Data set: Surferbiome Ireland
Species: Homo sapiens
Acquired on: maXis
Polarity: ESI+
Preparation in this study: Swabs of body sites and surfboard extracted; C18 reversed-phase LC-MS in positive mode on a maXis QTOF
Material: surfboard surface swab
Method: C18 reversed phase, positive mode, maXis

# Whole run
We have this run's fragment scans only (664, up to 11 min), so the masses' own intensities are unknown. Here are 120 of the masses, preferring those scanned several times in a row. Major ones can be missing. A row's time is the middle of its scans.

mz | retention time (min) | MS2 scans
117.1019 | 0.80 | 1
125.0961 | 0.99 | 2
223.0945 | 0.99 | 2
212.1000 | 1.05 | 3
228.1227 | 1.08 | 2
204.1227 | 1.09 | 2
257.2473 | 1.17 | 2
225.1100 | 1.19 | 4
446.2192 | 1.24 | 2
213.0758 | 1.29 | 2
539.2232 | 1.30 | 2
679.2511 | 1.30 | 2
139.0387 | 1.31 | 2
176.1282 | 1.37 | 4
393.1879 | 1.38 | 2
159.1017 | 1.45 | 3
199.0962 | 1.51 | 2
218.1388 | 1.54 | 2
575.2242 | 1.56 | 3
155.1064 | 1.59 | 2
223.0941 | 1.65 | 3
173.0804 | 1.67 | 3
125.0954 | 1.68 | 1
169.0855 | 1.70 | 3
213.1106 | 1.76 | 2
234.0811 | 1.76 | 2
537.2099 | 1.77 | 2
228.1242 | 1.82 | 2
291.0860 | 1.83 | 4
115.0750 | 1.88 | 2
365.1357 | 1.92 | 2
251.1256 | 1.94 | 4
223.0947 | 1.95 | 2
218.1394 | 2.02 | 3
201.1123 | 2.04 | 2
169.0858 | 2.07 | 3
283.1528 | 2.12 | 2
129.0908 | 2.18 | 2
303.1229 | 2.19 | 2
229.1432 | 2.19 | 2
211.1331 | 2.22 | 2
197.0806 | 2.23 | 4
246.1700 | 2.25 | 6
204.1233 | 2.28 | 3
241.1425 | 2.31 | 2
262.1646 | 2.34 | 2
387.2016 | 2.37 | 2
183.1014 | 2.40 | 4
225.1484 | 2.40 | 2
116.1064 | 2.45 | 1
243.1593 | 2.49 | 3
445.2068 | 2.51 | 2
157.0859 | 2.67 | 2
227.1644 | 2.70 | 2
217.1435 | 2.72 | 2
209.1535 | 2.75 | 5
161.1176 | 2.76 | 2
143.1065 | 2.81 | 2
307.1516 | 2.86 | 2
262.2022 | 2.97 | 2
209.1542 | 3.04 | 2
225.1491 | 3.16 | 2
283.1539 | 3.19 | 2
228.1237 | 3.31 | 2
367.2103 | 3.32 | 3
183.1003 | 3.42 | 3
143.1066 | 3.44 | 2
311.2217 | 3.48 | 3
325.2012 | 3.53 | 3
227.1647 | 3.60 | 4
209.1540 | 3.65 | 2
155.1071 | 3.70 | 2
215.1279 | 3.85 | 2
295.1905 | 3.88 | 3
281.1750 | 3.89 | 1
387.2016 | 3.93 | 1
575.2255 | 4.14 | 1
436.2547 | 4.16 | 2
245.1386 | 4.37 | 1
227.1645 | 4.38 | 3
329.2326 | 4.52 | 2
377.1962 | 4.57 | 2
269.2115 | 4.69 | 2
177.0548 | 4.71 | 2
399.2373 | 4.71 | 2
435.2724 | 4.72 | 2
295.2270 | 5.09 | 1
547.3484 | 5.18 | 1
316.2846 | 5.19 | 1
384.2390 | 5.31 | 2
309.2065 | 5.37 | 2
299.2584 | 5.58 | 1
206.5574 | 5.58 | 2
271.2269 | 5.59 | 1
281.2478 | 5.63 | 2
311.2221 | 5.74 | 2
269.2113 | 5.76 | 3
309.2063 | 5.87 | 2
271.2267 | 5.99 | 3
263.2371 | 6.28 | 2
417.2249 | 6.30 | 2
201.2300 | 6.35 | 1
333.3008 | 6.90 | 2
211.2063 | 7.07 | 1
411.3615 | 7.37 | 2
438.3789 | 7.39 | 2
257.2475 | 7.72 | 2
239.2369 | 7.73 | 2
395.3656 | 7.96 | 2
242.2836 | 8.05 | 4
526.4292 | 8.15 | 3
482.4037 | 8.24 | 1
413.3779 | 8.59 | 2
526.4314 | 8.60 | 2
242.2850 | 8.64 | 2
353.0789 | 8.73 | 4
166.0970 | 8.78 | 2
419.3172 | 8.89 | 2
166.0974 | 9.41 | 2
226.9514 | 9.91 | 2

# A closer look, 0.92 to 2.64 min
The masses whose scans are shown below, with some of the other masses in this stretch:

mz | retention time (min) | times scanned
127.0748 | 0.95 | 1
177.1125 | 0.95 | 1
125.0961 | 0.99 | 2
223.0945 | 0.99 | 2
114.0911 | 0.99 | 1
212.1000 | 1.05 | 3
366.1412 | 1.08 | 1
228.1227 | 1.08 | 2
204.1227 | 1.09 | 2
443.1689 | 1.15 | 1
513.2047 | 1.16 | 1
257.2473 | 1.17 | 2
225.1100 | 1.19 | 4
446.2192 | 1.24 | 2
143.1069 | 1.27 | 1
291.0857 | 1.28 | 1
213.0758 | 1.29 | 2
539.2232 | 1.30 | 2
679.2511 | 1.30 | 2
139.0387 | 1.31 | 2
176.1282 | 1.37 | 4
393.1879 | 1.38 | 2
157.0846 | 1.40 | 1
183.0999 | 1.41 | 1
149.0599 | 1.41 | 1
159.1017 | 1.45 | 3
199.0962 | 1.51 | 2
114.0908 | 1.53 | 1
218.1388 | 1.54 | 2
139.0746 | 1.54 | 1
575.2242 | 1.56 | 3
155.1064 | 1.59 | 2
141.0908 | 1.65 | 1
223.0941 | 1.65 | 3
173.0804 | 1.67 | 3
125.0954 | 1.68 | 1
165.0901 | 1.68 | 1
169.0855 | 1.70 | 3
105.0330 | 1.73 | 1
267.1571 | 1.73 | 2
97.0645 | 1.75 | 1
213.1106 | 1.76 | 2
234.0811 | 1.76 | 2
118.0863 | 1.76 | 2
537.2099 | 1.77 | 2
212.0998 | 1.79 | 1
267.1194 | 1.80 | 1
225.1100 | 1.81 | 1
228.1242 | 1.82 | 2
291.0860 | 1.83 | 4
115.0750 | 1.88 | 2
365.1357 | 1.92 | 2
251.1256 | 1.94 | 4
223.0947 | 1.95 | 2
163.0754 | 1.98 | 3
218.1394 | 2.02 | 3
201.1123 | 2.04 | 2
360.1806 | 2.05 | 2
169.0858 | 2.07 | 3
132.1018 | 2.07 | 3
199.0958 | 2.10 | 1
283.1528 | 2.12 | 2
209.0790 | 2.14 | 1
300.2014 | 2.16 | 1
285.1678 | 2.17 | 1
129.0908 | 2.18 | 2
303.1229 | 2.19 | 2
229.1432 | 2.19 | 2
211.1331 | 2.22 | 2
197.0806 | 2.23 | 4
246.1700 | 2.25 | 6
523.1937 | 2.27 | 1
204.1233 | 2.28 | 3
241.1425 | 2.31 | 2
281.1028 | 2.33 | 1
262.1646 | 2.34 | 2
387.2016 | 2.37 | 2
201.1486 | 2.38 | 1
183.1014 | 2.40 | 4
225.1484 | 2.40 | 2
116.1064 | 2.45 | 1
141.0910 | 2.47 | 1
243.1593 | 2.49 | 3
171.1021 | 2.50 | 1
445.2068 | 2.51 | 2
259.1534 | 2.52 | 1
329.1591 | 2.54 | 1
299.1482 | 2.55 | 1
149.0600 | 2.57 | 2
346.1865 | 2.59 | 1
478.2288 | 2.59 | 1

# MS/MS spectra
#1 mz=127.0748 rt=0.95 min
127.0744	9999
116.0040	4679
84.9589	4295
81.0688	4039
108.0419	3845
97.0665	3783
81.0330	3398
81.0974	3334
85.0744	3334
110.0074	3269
Ion formula probably C7H11O2+. This scan alone may not settle the call.

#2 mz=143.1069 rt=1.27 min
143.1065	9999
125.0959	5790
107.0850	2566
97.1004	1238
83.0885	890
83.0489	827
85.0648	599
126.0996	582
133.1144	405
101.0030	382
Ion C8H15O2+, likely [M+H]+ of C8H14O2; structure open. This scan alone may not settle the call.
Fragment ions:
  m/z 143.1065 C8H15O2+ precursor
  m/z 125.0959 C8H13O+ (loss of H2O)
  m/z 107.0850 C8H11+ (loss of 2 H2O)
  m/z 97.1004 C7H13+ (loss of CH2O2)
  m/z 85.0648 C5H9O+ (loss of C3H6O)
  m/z 83.0489 C5H7O+ (loss of C3H8O)
Ranked candidates for C8H14O2 [M+H]+:
  gamma-Octanolactone, CCCCC1CCC(=O)O1 0.09
  3,6-Octanedione, CCC(=O)CCC(=O)CC 0.04
  6-methylheptane-2,5-dione, CC(=O)CCC(=O)C(C)C 0.03
  3-methylheptane-2,6-dione, CC(=O)CCC(C)C(C)=O 0.03
  2,5-Octanedione, CCCC(=O)CCC(C)=O 0.03
  not listed 0.78

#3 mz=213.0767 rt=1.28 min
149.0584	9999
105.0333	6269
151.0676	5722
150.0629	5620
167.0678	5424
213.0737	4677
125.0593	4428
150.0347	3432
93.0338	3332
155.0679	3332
Ion formula probably C10H13O5+. Some main peaks are unassigned, so the spectrum may be mixed.

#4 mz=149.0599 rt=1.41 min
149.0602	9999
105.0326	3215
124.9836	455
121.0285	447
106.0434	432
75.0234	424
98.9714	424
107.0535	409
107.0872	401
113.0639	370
Ion formula C9H9O2+; adduct and structure open. Possibly formed in the source.
Fragment ions:
  m/z 149.0602 C9H9O2+ precursor
  m/z 121.0285 C7H5O2+ (loss of C2H4)
  m/z 105.0326 C7H5O+ (loss of C2H4O)

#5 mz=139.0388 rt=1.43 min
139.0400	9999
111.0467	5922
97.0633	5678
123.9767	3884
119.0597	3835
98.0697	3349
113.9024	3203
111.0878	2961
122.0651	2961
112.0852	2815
Ion formula C7H7O3+; adduct and structure open. This scan alone may not settle the call.

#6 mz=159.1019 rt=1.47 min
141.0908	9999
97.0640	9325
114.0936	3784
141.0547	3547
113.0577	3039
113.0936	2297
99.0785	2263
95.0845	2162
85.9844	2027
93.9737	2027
Ion formula C8H15O3+; adduct and structure open.

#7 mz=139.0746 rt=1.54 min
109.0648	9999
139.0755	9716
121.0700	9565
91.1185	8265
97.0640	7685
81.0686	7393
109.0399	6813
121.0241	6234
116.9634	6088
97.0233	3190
Ion formula probably C8H11O2+. This scan alone may not settle the call.

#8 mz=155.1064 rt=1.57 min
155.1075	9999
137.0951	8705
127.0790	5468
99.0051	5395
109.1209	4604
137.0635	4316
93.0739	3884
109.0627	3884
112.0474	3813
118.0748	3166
Ion formula C9H15O2+; adduct and structure open. This scan alone may not settle the call. Some main peaks are unassigned, so the spectrum may be mixed.

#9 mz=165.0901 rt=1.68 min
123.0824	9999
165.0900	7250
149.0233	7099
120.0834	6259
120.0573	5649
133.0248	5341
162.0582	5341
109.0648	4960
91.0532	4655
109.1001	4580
Ion formula probably C8H14NaO2+. This ion alone may not settle the call. Some main peaks are unassigned, so the spectrum may be mixed.

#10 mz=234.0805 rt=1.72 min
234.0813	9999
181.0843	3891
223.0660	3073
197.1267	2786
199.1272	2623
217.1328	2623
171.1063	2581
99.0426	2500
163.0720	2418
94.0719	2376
No annotation.

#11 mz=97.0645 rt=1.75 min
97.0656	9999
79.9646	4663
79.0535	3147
Ion formula probably C6H9O+. Possibly formed in the source.

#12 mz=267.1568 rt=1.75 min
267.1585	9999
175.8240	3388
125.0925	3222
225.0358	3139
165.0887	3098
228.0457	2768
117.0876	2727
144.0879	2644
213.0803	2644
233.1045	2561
Ion formula probably C13H24NaO4+. This scan alone may not settle the call. Some main peaks are unassigned, so the spectrum may be mixed.

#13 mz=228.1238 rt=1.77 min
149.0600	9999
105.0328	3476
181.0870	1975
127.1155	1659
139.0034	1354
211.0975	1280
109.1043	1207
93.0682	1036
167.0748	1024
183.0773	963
Ion formula probably C11H18NO4+.
Fragment ions:
  m/z 211.0975 C11H15O4+ (loss of NH3)
  m/z 181.0870 C10H13O3+ (loss of CH5NO)
  m/z 149.0600 C9H9O2+
  m/z 105.0328 C7H5O+

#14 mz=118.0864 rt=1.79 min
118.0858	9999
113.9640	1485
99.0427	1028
Ion formula probably C5H12NO2+. This scan alone may not settle the call.

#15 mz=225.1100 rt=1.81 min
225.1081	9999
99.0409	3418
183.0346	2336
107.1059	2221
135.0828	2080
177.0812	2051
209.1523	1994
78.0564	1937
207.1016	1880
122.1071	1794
Ion formula probably C10H18NaO4+. The call may need more than this one scan.

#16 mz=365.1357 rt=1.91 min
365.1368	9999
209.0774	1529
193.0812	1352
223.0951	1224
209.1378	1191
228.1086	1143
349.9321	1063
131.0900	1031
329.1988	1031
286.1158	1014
Ion formula probably C20H22NaO5+. This ion alone may not settle the call.

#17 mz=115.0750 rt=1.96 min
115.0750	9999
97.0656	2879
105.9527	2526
Ion C6H11O2+, likely [M+H]+ of C6H10O2; structure open. This scan alone may not settle the call.
Fragment ions:
  m/z 115.0750 C6H11O2+ precursor
  m/z 97.0656 C6H9O+ (loss of H2O)
Ranked candidates for C6H10O2 [M+H]+:
  Gamma-Caprolactone, CCC1CCC(=O)O1 0.23
  not listed 0.77

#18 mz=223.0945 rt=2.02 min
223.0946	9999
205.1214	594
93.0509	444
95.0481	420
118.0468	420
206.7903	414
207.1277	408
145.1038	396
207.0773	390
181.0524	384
Ion formula probably C10H16NaO4+.

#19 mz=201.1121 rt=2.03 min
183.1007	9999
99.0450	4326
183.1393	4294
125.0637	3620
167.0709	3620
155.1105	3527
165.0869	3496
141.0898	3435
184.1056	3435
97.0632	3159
Ion formula C10H17O4+; adduct and structure open. Some main peaks are unassigned, so the spectrum may be mixed.

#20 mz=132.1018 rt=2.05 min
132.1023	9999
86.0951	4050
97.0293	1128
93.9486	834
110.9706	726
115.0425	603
Ion formula C6H14NO2+; adduct and structure open. This scan alone may not settle the call.

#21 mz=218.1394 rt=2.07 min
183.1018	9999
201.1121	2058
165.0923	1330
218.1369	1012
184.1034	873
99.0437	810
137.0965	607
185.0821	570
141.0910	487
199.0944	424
Ion C10H20NO4+, likely [M+NH4]+ of C10H16O4; structure open.
Fragment ions:
  m/z 218.1369 C10H20NO4+ precursor
  m/z 201.1121 C10H17O4+ (loss of NH3)
  m/z 183.1018 C10H15O3+ (loss of H2O + NH3)
  m/z 141.0910 C8H13O2+ (loss of C2H7NO2)
  m/z 137.0965 C9H13O+
  m/z 99.0437 C5H7O2+
Ranked candidates for C10H16O4 [M+NH4]+:
  6,9-dioxo-decanoic acid, CC(=O)CCC(=O)CCCCC(=O)O 0.32
  2-[1-(carboxymethyl)cyclohexyl]acetic acid, O=C(O)CC1(CC(=O)O)CCCCC1 0.05
  not listed 0.63

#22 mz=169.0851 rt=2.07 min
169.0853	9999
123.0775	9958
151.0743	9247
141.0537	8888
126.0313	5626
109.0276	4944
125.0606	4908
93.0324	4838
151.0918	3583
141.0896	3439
Ion formula C9H13O3+; adduct and structure open. This scan alone may not settle the call.

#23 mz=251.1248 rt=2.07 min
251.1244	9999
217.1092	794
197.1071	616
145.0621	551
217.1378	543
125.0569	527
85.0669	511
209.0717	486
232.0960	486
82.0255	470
Ion formula probably C12H20NaO4+. This scan alone may not settle the call.

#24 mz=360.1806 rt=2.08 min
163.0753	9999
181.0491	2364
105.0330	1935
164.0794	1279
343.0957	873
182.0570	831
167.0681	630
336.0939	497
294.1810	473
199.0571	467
Ion formula probably C20H26NO5+.
Fragment ions:
  m/z 181.0491 C9H9O4+
  m/z 163.0753 C10H11O2+
  m/z 105.0330 C7H5O+

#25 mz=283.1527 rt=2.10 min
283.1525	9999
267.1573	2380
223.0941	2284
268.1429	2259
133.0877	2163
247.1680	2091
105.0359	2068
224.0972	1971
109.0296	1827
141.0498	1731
Ion formula probably C15H23O5+. This scan alone may not settle the call. Some main peaks are unassigned, so the spectrum may be mixed.

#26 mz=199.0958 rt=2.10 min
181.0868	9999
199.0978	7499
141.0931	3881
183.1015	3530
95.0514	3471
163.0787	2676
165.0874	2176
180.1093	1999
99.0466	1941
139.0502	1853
Ion formula C10H15O4+; adduct and structure open. This scan alone may not settle the call. Some main peaks are unassigned, so the spectrum may be mixed.

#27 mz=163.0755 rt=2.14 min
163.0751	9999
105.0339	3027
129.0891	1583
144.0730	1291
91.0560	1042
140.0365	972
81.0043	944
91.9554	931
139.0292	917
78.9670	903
Ion formula probably C10H11O2+.

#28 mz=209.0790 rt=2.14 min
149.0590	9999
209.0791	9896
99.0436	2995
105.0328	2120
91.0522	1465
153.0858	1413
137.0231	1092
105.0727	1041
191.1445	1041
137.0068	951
Ion formula probably C9H14NaO4+.
Fragment ions:
  m/z 209.0791 C9H14NaO4+ precursor
  m/z 149.0590 C9H9O2+
  m/z 105.0328 C7H5O+
  m/z 99.0436 C5H7O2+

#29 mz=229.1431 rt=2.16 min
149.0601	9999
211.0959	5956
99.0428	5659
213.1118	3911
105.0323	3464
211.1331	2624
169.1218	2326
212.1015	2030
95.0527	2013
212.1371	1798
Ion formula probably C12H21O4+.

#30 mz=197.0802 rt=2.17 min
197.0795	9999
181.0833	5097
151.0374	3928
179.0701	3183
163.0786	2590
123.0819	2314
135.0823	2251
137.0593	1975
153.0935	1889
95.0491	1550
Ion formula C10H13O4+; adduct and structure open. This scan alone may not settle the call. Some main peaks are unassigned, so the spectrum may be mixed.

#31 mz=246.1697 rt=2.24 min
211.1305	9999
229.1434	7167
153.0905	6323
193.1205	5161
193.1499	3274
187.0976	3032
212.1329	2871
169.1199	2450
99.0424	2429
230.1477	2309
Ion formula C12H24NO4+; adduct and structure open. Some main peaks are unassigned, so the spectrum may be mixed.

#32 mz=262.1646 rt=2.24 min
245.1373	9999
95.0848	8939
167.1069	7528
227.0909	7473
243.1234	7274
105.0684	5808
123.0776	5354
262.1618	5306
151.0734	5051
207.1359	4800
Ion formula probably C12H24NO5+. Some main peaks are unassigned, so the spectrum may be mixed.

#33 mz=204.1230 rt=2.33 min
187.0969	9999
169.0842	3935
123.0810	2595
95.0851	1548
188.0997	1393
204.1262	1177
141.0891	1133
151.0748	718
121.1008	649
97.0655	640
Ion C9H18NO4+, likely [M+NH4]+ of C9H14O4; structure open. This scan alone may not settle the call.
Fragment ions:
  m/z 187.0969 C9H15O4+ (loss of NH3)
  m/z 151.0748 C9H11O2+ (loss of 2 H2O + NH3)
  m/z 123.0810 C8H11O+
  m/z 97.0655 C6H9O+
  m/z 95.0851 C7H11+

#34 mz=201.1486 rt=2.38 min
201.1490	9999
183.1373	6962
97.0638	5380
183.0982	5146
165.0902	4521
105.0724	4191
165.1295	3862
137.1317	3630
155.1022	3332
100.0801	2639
Ion formula C11H21O3+; adduct and structure open. Some main peaks are unassigned, so the spectrum may be mixed.

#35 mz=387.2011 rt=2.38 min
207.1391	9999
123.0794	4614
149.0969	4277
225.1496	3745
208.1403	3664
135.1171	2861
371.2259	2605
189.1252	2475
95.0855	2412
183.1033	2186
Ion formula C19H31O8+; adduct and structure open.

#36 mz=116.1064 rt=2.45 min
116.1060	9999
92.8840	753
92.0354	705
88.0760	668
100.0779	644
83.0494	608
Ion formula C6H14NO+; adduct and structure open. This scan alone may not settle the call.

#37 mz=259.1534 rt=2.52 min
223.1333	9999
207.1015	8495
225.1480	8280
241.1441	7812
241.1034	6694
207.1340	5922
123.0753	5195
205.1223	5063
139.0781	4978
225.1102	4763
Ion formula probably C13H23O5+. This scan alone may not settle the call. Some main peaks are unassigned, so the spectrum may be mixed.

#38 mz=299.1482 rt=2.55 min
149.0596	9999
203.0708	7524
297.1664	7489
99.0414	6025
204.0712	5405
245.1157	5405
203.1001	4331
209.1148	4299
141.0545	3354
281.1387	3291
Ion formula probably C15H23O6+. This scan alone may not settle the call. Some main peaks are unassigned, so the spectrum may be mixed.

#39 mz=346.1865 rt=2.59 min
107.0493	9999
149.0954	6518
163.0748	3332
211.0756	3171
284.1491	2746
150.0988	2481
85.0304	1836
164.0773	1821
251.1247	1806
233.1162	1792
Ion formula probably C16H28NO7+.

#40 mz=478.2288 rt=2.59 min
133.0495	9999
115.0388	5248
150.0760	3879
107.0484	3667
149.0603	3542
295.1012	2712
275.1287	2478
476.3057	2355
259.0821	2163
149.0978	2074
Ion formula C21H36NO11+; adduct and structure open.
Fragment ions:
  m/z 295.1012 C11H19O9+
  m/z 259.0821 C11H15O7+
  m/z 150.0760 C5H12NO4+
  m/z 149.0603 C9H9O2+
  m/z 133.0495 C5H9O4+
  m/z 115.0388 C5H7O3+
  m/z 107.0484 C7H7O+

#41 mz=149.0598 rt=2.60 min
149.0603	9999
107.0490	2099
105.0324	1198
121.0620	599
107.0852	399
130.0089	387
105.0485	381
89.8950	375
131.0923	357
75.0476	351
Ion C9H9O2+, likely [M+H]+ of C9H8O2; structure open.

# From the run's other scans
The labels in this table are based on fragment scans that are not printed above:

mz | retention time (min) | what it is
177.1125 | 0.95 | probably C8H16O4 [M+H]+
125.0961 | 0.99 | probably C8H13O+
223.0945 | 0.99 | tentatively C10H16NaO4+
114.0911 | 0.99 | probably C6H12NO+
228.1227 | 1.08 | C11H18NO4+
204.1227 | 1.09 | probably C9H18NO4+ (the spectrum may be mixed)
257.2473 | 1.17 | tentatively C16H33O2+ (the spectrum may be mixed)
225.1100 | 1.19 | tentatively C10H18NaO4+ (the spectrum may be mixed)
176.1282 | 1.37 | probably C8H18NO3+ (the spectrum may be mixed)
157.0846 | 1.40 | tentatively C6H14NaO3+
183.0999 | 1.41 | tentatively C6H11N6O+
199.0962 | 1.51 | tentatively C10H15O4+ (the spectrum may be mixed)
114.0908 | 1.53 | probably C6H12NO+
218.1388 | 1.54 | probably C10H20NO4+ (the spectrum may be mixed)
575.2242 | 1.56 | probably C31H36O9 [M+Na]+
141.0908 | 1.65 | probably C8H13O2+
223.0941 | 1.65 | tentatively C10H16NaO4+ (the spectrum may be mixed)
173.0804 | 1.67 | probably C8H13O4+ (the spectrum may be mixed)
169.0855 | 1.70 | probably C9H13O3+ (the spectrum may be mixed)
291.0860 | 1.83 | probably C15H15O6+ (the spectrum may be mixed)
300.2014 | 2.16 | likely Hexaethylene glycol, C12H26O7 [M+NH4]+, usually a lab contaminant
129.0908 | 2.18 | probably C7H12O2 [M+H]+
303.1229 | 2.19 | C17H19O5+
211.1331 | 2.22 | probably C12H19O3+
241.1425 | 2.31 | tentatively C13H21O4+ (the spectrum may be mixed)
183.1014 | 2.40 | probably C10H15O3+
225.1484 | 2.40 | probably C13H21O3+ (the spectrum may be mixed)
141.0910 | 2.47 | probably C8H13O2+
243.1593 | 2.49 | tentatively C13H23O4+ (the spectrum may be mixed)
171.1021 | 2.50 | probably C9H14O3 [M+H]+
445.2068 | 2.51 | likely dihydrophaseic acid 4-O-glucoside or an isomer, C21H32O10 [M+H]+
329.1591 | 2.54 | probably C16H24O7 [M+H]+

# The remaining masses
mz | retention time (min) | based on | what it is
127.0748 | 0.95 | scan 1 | tentatively C7H11O2+
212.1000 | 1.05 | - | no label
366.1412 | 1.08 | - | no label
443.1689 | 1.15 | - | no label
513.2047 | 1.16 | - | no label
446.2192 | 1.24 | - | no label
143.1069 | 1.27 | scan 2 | probably C8H14O2 [M+H]+
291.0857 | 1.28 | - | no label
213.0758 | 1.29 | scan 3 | tentatively C10H13O5+ (the spectrum may be mixed)
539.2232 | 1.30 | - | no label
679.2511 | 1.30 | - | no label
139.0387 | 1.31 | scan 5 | probably C7H7O3+
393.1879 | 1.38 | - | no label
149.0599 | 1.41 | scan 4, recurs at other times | C9H9O2+ (perhaps background, or a peak's tail)
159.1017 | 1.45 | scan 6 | probably C8H15O3+
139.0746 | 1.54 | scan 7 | tentatively C8H11O2+
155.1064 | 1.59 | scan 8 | probably C9H15O2+ (the spectrum may be mixed)
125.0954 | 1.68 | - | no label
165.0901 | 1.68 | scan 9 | tentatively C8H14NaO2+ (the spectrum may be mixed)
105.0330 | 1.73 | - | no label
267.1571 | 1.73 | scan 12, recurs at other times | tentatively C13H24NaO4+ (the spectrum may be mixed) (perhaps background, or a peak's tail)
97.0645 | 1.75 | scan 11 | tentatively C6H9O+
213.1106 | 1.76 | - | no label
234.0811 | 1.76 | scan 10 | no label
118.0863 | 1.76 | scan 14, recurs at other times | tentatively C5H12NO2+ (perhaps background, or a peak's tail)
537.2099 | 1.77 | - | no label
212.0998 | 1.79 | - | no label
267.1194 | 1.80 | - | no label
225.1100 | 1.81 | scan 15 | tentatively C10H18NaO4+
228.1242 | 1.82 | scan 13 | tentatively C11H18NO4+
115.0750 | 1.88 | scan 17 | probably C6H10O2 [M+H]+
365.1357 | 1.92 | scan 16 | tentatively C20H22NaO5+
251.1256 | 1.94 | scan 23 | tentatively C12H20NaO4+
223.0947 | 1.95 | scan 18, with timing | probably [M+Na]+ of the molecule that gives 218.1394 (C10H16O4)
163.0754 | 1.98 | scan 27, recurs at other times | tentatively C10H11O2+ (perhaps background, or a peak's tail)
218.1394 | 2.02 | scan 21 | probably C10H16O4 [M+NH4]+
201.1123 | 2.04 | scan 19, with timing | probably [M+H]+ of the molecule that gives 218.1394 (C10H16O4)
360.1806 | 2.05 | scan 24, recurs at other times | tentatively C20H26NO5+ (perhaps background, or a peak's tail)
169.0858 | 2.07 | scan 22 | probably C9H13O3+
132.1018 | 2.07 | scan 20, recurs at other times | probably C6H14NO2+ (perhaps background, or a peak's tail)
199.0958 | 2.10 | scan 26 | probably C10H15O4+ (the spectrum may be mixed)
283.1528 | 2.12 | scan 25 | tentatively C15H23O5+ (the spectrum may be mixed)
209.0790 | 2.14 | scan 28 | tentatively C9H14NaO4+
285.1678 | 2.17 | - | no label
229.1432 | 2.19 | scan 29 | tentatively C12H21O4+
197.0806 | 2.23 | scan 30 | probably C10H13O4+ (the spectrum may be mixed)
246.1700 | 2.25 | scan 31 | probably C12H24NO4+ (the spectrum may be mixed)
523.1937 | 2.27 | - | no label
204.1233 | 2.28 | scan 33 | probably C9H14O4 [M+NH4]+
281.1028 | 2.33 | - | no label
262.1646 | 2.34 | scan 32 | tentatively C12H24NO5+ (the spectrum may be mixed)
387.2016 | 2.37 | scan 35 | probably C19H31O8+
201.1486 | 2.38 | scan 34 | probably C11H21O3+ (the spectrum may be mixed)
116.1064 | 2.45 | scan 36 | probably C6H14NO+
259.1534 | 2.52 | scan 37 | tentatively C13H23O5+ (the spectrum may be mixed)
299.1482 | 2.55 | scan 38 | tentatively C15H23O6+ (the spectrum may be mixed)
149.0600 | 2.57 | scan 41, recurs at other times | probably C9H8O2 [M+H]+ (perhaps background, or a peak's tail)
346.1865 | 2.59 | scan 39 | tentatively C16H28NO7+
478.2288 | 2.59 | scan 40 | C21H36NO11+

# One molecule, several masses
- At 2.02 min, 3 masses probably come from one molecule, C10H16O4: 218.1394 [M+NH4]+, 201.1123 [M+H]+ and 223.0947 [M+Na]+.